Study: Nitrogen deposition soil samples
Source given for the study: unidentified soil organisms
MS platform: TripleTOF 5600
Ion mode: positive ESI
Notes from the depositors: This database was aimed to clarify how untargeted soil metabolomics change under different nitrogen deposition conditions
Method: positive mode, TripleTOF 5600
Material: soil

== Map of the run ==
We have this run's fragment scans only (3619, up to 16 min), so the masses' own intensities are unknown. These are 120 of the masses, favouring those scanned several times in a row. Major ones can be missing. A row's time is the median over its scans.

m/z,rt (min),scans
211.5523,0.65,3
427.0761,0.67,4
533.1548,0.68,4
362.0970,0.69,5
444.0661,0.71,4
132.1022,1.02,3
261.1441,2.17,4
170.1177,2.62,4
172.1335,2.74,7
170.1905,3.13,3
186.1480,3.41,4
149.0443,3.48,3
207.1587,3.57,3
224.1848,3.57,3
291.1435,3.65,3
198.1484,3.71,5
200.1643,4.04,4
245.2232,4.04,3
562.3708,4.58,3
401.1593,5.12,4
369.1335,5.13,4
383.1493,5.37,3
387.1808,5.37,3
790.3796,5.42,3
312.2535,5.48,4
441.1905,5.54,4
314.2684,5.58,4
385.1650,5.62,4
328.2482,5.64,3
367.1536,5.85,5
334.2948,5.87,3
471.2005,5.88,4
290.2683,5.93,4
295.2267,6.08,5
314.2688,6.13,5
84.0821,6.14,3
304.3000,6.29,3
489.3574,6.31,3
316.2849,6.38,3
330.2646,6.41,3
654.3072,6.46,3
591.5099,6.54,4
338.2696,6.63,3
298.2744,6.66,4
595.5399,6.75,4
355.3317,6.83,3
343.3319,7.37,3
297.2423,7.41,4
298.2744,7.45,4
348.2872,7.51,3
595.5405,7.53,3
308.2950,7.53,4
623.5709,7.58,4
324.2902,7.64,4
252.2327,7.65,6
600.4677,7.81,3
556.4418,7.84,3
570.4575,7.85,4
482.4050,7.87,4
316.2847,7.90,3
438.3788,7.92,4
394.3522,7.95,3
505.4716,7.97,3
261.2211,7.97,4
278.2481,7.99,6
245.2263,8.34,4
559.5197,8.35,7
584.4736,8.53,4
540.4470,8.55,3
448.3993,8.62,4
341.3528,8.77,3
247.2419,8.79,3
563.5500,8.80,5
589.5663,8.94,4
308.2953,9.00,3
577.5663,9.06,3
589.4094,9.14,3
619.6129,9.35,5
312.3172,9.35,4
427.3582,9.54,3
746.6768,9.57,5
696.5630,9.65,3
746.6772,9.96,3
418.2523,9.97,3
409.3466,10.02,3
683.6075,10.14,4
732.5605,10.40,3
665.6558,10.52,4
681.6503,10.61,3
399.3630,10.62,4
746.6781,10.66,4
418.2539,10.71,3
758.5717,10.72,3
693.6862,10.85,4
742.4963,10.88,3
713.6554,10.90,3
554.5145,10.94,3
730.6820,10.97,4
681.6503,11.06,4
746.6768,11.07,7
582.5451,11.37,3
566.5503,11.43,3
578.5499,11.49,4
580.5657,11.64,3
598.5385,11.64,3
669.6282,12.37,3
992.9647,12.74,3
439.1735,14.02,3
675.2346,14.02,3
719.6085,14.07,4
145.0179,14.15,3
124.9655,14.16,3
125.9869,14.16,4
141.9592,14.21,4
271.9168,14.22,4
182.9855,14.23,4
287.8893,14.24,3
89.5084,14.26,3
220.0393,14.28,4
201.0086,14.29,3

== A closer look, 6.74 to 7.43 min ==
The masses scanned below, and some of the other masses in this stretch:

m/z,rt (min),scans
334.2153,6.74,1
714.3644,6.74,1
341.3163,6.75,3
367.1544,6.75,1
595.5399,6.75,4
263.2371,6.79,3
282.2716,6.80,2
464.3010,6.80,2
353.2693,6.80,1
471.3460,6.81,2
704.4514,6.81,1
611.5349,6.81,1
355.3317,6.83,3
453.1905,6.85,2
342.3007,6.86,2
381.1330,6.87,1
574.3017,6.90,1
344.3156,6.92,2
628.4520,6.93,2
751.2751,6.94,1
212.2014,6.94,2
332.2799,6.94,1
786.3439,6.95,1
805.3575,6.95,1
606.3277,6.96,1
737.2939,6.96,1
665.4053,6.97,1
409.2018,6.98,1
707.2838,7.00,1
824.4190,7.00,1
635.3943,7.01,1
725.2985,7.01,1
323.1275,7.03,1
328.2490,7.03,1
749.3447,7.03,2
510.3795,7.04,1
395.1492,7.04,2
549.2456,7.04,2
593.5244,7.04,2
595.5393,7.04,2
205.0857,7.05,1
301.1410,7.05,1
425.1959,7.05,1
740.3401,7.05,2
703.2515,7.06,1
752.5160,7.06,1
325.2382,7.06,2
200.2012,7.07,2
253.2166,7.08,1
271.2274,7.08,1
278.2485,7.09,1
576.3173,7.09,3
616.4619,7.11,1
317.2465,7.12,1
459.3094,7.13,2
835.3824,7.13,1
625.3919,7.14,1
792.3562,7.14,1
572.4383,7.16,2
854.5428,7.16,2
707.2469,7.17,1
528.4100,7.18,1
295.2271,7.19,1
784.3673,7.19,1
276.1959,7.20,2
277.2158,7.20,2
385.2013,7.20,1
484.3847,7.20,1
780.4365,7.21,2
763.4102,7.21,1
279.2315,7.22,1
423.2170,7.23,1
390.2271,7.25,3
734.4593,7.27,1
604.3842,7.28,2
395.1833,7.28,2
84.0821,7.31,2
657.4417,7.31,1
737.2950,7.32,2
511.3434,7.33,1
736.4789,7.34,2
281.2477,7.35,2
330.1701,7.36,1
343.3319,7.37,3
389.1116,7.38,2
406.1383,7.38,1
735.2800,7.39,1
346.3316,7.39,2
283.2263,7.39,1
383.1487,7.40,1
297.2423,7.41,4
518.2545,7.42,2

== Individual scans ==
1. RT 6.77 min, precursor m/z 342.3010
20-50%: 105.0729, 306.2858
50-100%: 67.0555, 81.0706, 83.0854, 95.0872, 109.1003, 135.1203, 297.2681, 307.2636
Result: Tentative composition C20H40NO3+. This scan alone may not settle the call.

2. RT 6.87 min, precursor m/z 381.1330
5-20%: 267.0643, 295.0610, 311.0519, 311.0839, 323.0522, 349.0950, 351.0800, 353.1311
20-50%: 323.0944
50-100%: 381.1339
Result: Tentative composition C22H21O6+.

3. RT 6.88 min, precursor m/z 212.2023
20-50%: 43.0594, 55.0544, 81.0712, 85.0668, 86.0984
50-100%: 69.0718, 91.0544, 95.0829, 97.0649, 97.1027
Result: Tentative composition C13H26NO+. This scan alone may not settle the call. Some main peaks are unassigned, so the spectrum may be mixed.

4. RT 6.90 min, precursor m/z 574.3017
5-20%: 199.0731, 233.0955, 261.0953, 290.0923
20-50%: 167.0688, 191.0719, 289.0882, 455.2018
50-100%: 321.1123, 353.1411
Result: Composition C31H44NO9+; not identified further. Estimated probability 0.98. Likely class: 2-arylbenzofuran flavonoids.
Peak formulas, by exact mass:
- 191.0719: C14H9N+•
- 233.0955: C17H13O+
- 353.1411: C21H21O5+

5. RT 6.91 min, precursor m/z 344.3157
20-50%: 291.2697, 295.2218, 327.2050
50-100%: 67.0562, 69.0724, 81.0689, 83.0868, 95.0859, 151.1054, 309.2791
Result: Composition C20H42NO3+; not identified further.

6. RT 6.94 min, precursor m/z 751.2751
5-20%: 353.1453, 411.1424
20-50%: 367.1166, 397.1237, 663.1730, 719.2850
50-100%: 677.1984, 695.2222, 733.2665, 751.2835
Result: Precursor loses H2O to 733.2665. Formula candidates: C42H40N4NaO8+, score 0.10.

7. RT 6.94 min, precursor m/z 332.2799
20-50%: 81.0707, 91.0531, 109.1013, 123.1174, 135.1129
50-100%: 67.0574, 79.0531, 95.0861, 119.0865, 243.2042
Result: Composition C18H38NO4+; not identified further. This scan alone may not settle the call.

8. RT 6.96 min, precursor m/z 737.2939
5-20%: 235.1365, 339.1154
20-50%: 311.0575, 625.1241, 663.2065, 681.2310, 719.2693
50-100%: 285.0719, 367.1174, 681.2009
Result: Precursor loses C4H8 to 681.2310.

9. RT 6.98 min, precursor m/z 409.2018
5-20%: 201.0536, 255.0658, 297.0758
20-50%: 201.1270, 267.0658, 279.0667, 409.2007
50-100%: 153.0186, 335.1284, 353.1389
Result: Tentatively Abyssinone V, CC(C)=CCc1cc(C2CC(=O)c3c(O)cc(O)cc3O2)cc(CC=C(C)C)c1O or a related isomer (C25H28O5, [M+H]+). Estimated probability 0.50. Likely class: Flavonoids.
Peak formulas, by exact mass:
- 153.0186: C7H5O4+
- 201.0536: C12H9O3+
- 201.1270: C14H17O+
- 255.0658: C15H11O4+
- 267.0658: C16H11O4+
- 279.0667: C17H11O4+
- 297.0758: C17H13O5+
- 335.1284: C21H19O4+
- 353.1389: C21H21O5+
- 409.2007: C25H29O5+ precursor
Candidates for C25H28O5 [M+H]+, with the chance of each:
- 0.36 Abyssinone V, CC(C)=CCc1cc(C2CC(=O)c3c(O)cc(O)cc3O2)cc(CC=C(C)C)c1O
- 0.05 CC(C)=CCc1cc(C2CC(=O)c3c(O)cc(O)cc3O2)cc2c1OC(C)(C)CC2
- 0.59 other

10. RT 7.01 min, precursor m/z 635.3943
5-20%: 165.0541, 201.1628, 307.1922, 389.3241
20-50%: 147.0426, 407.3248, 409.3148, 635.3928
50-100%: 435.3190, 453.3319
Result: Tentative composition C39H55O7+. This scan alone may not settle the call.

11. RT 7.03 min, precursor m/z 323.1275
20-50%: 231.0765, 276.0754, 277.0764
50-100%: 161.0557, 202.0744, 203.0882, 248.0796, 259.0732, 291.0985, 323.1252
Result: No annotation.

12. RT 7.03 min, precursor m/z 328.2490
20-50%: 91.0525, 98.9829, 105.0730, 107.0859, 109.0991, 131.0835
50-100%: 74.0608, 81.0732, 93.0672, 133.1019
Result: Composition C18H34NO4+; not identified further. This scan alone may not settle the call. Some main peaks are unassigned, so the spectrum may be mixed.

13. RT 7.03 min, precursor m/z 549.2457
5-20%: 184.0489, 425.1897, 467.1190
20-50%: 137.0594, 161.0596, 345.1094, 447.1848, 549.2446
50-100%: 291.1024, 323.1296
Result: Likely COc1cc(C2Oc3c(OC)cc(C=CCOC(=O)CC(C)C)cc3C2COC(=O)CC(C)C)ccc1O (C30H38O8, [M+Na]+). Estimated probability 0.73.
Peak formulas, by exact mass:
- 137.0594: C8H9O2+
- 161.0596: C10H9O2+
- 184.0489: C10H9NaO2+•
- 291.1024: C19H15O3+
- 323.1296: C20H19O4+
- 345.1094: C20H18NaO4+
- 549.2446: C30H38NaO8+ precursor
Candidates for C30H38O8 [M+Na]+, with the chance of each:
- 0.73 COc1cc(C2Oc3c(OC)cc(C=CCOC(=O)CC(C)C)cc3C2COC(=O)CC(C)C)ccc1O
- 0.27 other

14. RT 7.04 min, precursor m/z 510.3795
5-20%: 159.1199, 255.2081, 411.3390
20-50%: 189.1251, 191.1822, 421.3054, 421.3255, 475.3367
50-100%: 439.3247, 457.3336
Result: Tentative composition C29H52NO6+.

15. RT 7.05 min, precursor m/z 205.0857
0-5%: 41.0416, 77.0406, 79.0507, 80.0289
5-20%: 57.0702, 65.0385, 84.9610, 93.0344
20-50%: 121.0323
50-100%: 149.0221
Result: Composition C12H13O3+; not identified further.

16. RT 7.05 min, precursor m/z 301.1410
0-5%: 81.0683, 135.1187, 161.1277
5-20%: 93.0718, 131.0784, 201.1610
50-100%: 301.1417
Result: Tentative composition C16H22NaO4+.

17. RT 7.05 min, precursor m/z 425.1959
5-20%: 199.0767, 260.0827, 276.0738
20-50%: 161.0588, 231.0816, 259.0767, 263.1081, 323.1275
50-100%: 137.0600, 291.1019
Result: Ion C25H29O6+, likely [M+H]+ of C25H28O6; structure open. Estimated probability 0.74. Likely class: 2-arylbenzofuran flavonoids.
Peak formulas, by exact mass:
- 137.0600: C8H9O2+
- 199.0767: C13H11O2+
- 231.0816: C17H11O+
- 260.0827: C18H12O2+•
- 263.1081: C18H15O2+
- 291.1019: C19H15O3+
- 323.1275: C20H19O4+
Candidates for C25H30O7 [M+H-H2O]+, with the chance of each:
- 0.11 COc1cc(C2Oc3c(OC)cc(C=CCO)cc3C2COC(=O)CC(C)C)ccc1O (in silico)
- 0.89 other

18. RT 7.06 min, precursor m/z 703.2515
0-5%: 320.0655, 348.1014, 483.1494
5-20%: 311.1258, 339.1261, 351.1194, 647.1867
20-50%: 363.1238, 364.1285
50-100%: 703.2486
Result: Precursor loses C4H8 to 647.1867. Formula candidates: C40H40NaO10+, score 0.09.

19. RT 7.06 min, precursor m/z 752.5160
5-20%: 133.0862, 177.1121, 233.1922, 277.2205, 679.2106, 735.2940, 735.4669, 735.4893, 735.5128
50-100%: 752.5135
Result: Tentative composition C38H74NO13+.

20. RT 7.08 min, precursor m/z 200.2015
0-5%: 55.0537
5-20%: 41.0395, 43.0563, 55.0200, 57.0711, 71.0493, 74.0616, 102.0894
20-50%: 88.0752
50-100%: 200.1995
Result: Small ions: 88.0752 C4H10NO+, 55.0537 C4H7+, 41.0395 C3H5+.

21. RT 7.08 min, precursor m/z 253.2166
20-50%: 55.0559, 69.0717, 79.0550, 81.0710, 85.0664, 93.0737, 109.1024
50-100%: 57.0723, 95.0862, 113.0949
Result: Composition C16H29O2+; not identified further. This scan alone may not settle the call. Some main peaks are unassigned, so the spectrum may be mixed.

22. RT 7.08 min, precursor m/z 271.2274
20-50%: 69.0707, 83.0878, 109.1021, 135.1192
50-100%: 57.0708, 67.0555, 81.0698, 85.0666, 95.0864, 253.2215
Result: Composition C16H31O3+; not identified further. This scan alone may not settle the call. Estimated probability 0.97.
Peak formulas, by exact mass:
- 57.0708: C4H9+
- 69.0707: C5H9+
- 81.0698: C6H9+
- 95.0864: C7H11+
- 109.1021: C8H13+
Candidates for C16H30O3 [M+H]+, with the chance of each:
- 0.22 9-Oxohexadecanoic acid, CCCCCCCC(=O)CCCCCCCC(=O)O
- 0.05 10-keto palmitic acid, CCCCCCC(=O)CCCCCCCCC(=O)O
- 0.73 other

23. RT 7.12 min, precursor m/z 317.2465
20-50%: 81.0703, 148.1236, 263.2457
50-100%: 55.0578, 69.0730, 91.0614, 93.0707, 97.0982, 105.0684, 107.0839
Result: Small ions: 93.0707 C7H9+, 81.0703 C6H9+.

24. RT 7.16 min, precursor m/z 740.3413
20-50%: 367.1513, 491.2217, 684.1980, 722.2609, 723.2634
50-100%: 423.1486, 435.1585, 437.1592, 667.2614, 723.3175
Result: Precursor loses NH3 to 723.3175. Formula candidates: C38H50N3O12+, score 0.14.

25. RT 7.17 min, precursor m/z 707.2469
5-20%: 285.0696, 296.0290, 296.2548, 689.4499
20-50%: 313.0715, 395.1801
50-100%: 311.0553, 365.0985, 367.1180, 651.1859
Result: Precursor loses C4H8 to 651.1859. Formula candidates: C33H43N2O13S+, score 0.09.

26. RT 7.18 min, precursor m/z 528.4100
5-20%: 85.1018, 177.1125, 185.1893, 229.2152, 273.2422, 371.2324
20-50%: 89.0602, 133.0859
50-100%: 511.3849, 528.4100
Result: Ion C26H58NO9+, likely [M+NH4]+ of C26H54O9; structure open. Estimated probability 0.94. Likely class: Organooxygen compounds.
Peak formulas, by exact mass:
- 85.1018: C6H13+
- 89.0602: C4H9O2+
- 133.0859: C6H13O3+
- 177.1125: C8H17O4+
- 185.1893: C12H25O+
- 229.2152: C14H29O2+
- 273.2422: C16H33O3+
- 511.3849: C26H55O9+
- 528.4100: C26H58NO9+ precursor
Candidates for C26H54O9 [M+NH4]+, with the chance of each:
- 0.59 CCCCCCCCCCOCCOCCOCCOCCOCCOCCOCCOCCO
- 0.04 CC(C)CCCCCCCOCCOCCOCCOCCOCCOCCOCCOCCO
- 0.37 other

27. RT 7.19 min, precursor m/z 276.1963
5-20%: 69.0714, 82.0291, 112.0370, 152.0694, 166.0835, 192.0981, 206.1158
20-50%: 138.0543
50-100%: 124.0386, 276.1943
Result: Formula candidates: C17H26NO2+, score 0.73. Top candidate: [M+H]+ of C17H25NO2. Under C17H26NO2+: fragments: 138.0543 C7H8NO2+, 124.0386 C6H6NO2+, 82.0291 C4H4NO+.

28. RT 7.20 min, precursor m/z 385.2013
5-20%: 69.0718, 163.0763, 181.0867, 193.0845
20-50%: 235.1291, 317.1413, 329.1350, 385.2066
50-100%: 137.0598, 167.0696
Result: Ion C23H29O5+, likely [M+H]+ of C23H28O5; structure open. Estimated probability 0.86.
Peak formulas, by exact mass:
- 137.0598: C8H9O2+
- 163.0763: C10H11O2+
- 167.0696: C9H11O3+
- 181.0867: C10H13O3+

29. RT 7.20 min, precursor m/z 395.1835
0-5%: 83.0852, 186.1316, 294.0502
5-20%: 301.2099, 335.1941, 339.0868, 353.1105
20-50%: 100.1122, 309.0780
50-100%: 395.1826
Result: Composition C22H28NaO5+; not identified further. This ion alone may not settle the call.

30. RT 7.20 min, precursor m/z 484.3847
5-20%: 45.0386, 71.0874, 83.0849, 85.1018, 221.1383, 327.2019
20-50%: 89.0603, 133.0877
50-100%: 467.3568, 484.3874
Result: Composition C24H54NO8+; not identified further. Estimated probability 1.00. Likely class: Organooxygen compounds.
Peak formulas, by exact mass:
- 83.0849: C6H11+
- 85.1018: C6H13+
- 89.0603: C4H9O2+
- 221.1383: C10H21O5+
- 327.2019: C14H31O8+
- 467.3568: C24H51O8+
- 484.3874: C24H54NO8+ precursor

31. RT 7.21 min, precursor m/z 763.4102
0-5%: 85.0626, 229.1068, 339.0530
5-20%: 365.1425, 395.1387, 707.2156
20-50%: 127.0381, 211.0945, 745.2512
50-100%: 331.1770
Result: Ion C37H63O16+, likely [M+H]+ of C37H62O16; structure open. Estimated probability 0.81.
Peak formulas, by exact mass:
- 127.0381: C6H7O3+
- 331.1770: C16H27O7+
- 365.1425: C15H25O10+
- 395.1387: C12H27O14+
Candidates for C37H62O16 [M+H]+, with the chance of each:
- 0.15 CC(C)CC(=O)OC1C(CO)OC(OC2(CO)OC(CO)C(OC(=O)CC(C)C)C2OC(=O)CC(C)C)C(OC(=O)CC(C)C)C1OC(=O)CC(C)C
- 0.08 CC(C)CC(=O)OCC1OC(CO)(OC2OC(CO)C(OC(=O)CC(C)C)C(O)C2OC(=O)CC(C)C)C(OC(=O)CC(C)C)C1OC(=O)CC(C)C
- 0.03 CC(C)CC(=O)OCC1OC(OC2(COC(=O)CC(C)C)OC(COC(=O)CC(C)C)C(O)C2OC(=O)CC(C)C)C(OC(=O)CC(C)C)C(O)C1O
- 0.74 other

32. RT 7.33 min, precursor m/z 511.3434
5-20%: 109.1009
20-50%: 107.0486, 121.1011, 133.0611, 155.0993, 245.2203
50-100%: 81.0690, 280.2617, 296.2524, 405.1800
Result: Small ions: 121.1011 C9H13+, 109.1009 C8H13+.

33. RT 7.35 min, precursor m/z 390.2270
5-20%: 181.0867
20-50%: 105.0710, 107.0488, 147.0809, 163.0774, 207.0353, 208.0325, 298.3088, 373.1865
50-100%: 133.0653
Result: Tentative composition C22H32NO5+. Estimated probability 0.82.
Peak formulas, by exact mass:
- 105.0710: C8H9+
- 107.0488: C7H7O+
- 133.0653: C9H9O+
- 147.0809: C10H11O+
- 181.0867: C10H13O3+

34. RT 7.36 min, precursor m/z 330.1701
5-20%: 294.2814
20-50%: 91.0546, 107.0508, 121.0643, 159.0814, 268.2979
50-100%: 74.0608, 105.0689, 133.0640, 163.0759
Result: Composition C19H24NO4+; not identified further. This ion alone may not settle the call. Estimated probability 0.97.
Peak formulas, by exact mass:
- 74.0608: C3H8NO+
- 91.0546: C7H7+
- 121.0643: C8H9O+
- 133.0640: C9H9O+
- 159.0814: C11H11O+
- 163.0759: C10H11O2+

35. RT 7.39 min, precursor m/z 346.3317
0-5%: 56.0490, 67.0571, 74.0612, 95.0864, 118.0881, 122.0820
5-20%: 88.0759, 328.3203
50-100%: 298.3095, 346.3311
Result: Composition C20H44NO3+; not identified further. Estimated probability 1.00. Likely class: Organonitrogen compounds.
Peak formulas, by exact mass:
- 74.0612: C3H8NO+
- 88.0759: C4H10NO+
- 122.0820: C4H12NO3+
- 298.3095: C19H40NO+
- 328.3203: C20H42NO2+
- 346.3311: C20H44NO3+ precursor
Candidates for C20H44NO3 [M]+, with the chance of each:
- 0.18 CCCCCCCCCCCCCCCC[N+](O)(CCO)CCO (in silico)
- 0.82 other

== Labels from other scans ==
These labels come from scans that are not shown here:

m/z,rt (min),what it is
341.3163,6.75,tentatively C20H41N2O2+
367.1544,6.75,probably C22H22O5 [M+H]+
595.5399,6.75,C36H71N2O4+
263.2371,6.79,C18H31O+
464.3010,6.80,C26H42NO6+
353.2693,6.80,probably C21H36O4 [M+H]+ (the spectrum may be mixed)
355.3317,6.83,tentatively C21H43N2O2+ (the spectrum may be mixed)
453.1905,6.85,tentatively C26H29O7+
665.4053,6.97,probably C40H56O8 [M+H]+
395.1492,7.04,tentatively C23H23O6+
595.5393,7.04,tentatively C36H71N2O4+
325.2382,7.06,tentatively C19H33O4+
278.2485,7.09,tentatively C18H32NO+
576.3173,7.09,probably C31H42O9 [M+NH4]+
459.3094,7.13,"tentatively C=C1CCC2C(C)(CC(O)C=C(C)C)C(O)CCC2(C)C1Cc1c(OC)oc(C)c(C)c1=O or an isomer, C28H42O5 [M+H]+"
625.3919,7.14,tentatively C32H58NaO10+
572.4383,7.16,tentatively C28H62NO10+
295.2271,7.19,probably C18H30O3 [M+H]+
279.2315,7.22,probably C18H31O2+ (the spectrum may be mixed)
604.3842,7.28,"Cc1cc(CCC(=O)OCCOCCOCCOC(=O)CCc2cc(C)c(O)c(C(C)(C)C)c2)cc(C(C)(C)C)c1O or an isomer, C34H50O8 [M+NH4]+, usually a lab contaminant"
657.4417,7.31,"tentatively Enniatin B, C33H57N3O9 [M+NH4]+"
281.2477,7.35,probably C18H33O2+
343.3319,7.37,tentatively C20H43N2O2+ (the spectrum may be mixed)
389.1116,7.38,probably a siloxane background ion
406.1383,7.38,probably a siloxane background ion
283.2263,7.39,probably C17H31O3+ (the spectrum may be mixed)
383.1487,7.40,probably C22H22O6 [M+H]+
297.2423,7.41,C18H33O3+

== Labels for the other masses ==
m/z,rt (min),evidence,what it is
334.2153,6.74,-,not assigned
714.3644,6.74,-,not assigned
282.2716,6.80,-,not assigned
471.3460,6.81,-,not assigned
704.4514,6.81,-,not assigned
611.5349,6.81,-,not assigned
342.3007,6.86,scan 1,tentatively C20H40NO3+
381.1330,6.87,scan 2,tentatively C22H21O6+
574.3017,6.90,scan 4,C31H44NO9+
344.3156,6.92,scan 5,probably C20H42NO3+
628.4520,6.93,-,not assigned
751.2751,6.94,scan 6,not assigned
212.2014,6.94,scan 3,tentatively C13H26NO+ (the spectrum may be mixed)
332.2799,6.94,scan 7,probably C18H38NO4+
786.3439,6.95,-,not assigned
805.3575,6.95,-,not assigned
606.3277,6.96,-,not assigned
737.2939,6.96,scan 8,not assigned
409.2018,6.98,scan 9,"tentatively Abyssinone V or an isomer, C25H28O5 [M+H]+"
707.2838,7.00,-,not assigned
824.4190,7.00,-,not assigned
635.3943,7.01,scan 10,tentatively C39H55O7+
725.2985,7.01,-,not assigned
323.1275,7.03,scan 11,not assigned
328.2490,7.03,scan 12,probably C18H34NO4+ (the spectrum may be mixed)
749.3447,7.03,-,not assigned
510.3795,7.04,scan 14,tentatively C29H52NO6+
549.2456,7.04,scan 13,"likely COc1cc(C2Oc3c(OC)cc(C=CCOC(=O)CC(C)C)cc3C2COC(=O)CC(C)C)ccc1O, C30H38O8 [M+Na]+"
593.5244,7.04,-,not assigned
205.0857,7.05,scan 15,probably C12H13O3+
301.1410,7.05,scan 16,tentatively C16H22NaO4+
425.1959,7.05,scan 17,probably C25H28O6 [M+H]+
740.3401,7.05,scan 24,not assigned
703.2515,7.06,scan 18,not assigned
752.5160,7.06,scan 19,tentatively C38H74NO13+
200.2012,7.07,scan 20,not assigned
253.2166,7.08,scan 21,probably C16H29O2+ (the spectrum may be mixed)
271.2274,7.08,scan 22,probably C16H31O3+
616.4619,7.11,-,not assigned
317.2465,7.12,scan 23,not assigned
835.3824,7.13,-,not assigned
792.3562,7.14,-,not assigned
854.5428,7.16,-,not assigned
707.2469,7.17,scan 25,not assigned
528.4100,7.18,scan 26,probably C26H54O9 [M+NH4]+
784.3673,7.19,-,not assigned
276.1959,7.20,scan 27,not assigned
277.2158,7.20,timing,probably [M+H-H2O]+ of the molecule that gives 295.2271 (C18H30O3)
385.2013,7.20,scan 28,probably C23H28O5 [M+H]+
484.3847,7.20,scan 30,C24H54NO8+
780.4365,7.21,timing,probably [M+NH4]+ of the molecule that gives 763.4102 (C37H62O16)
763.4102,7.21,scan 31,probably C37H62O16 [M+H]+
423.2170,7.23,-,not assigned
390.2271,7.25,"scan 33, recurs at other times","tentatively C22H32NO5+ (perhaps background, or a peak's tail)"
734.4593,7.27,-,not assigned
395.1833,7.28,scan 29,probably C22H28NaO5+
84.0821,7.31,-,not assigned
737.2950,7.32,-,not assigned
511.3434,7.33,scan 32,not assigned
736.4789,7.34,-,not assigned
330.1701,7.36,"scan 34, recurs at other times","probably C19H24NO4+ (perhaps background, or a peak's tail)"
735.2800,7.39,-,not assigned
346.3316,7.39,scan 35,C20H44NO3+
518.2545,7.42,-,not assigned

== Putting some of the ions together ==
- At 7.19 min, 2 masses probably come from one molecule, C18H30O3: 295.2271 [M+H]+ and 277.2158 [M+H-H2O]+.
- At 7.21 min, 2 masses probably come from one molecule, C37H62O16: 763.4102 [M+H]+ and 780.4365 [M+NH4]+.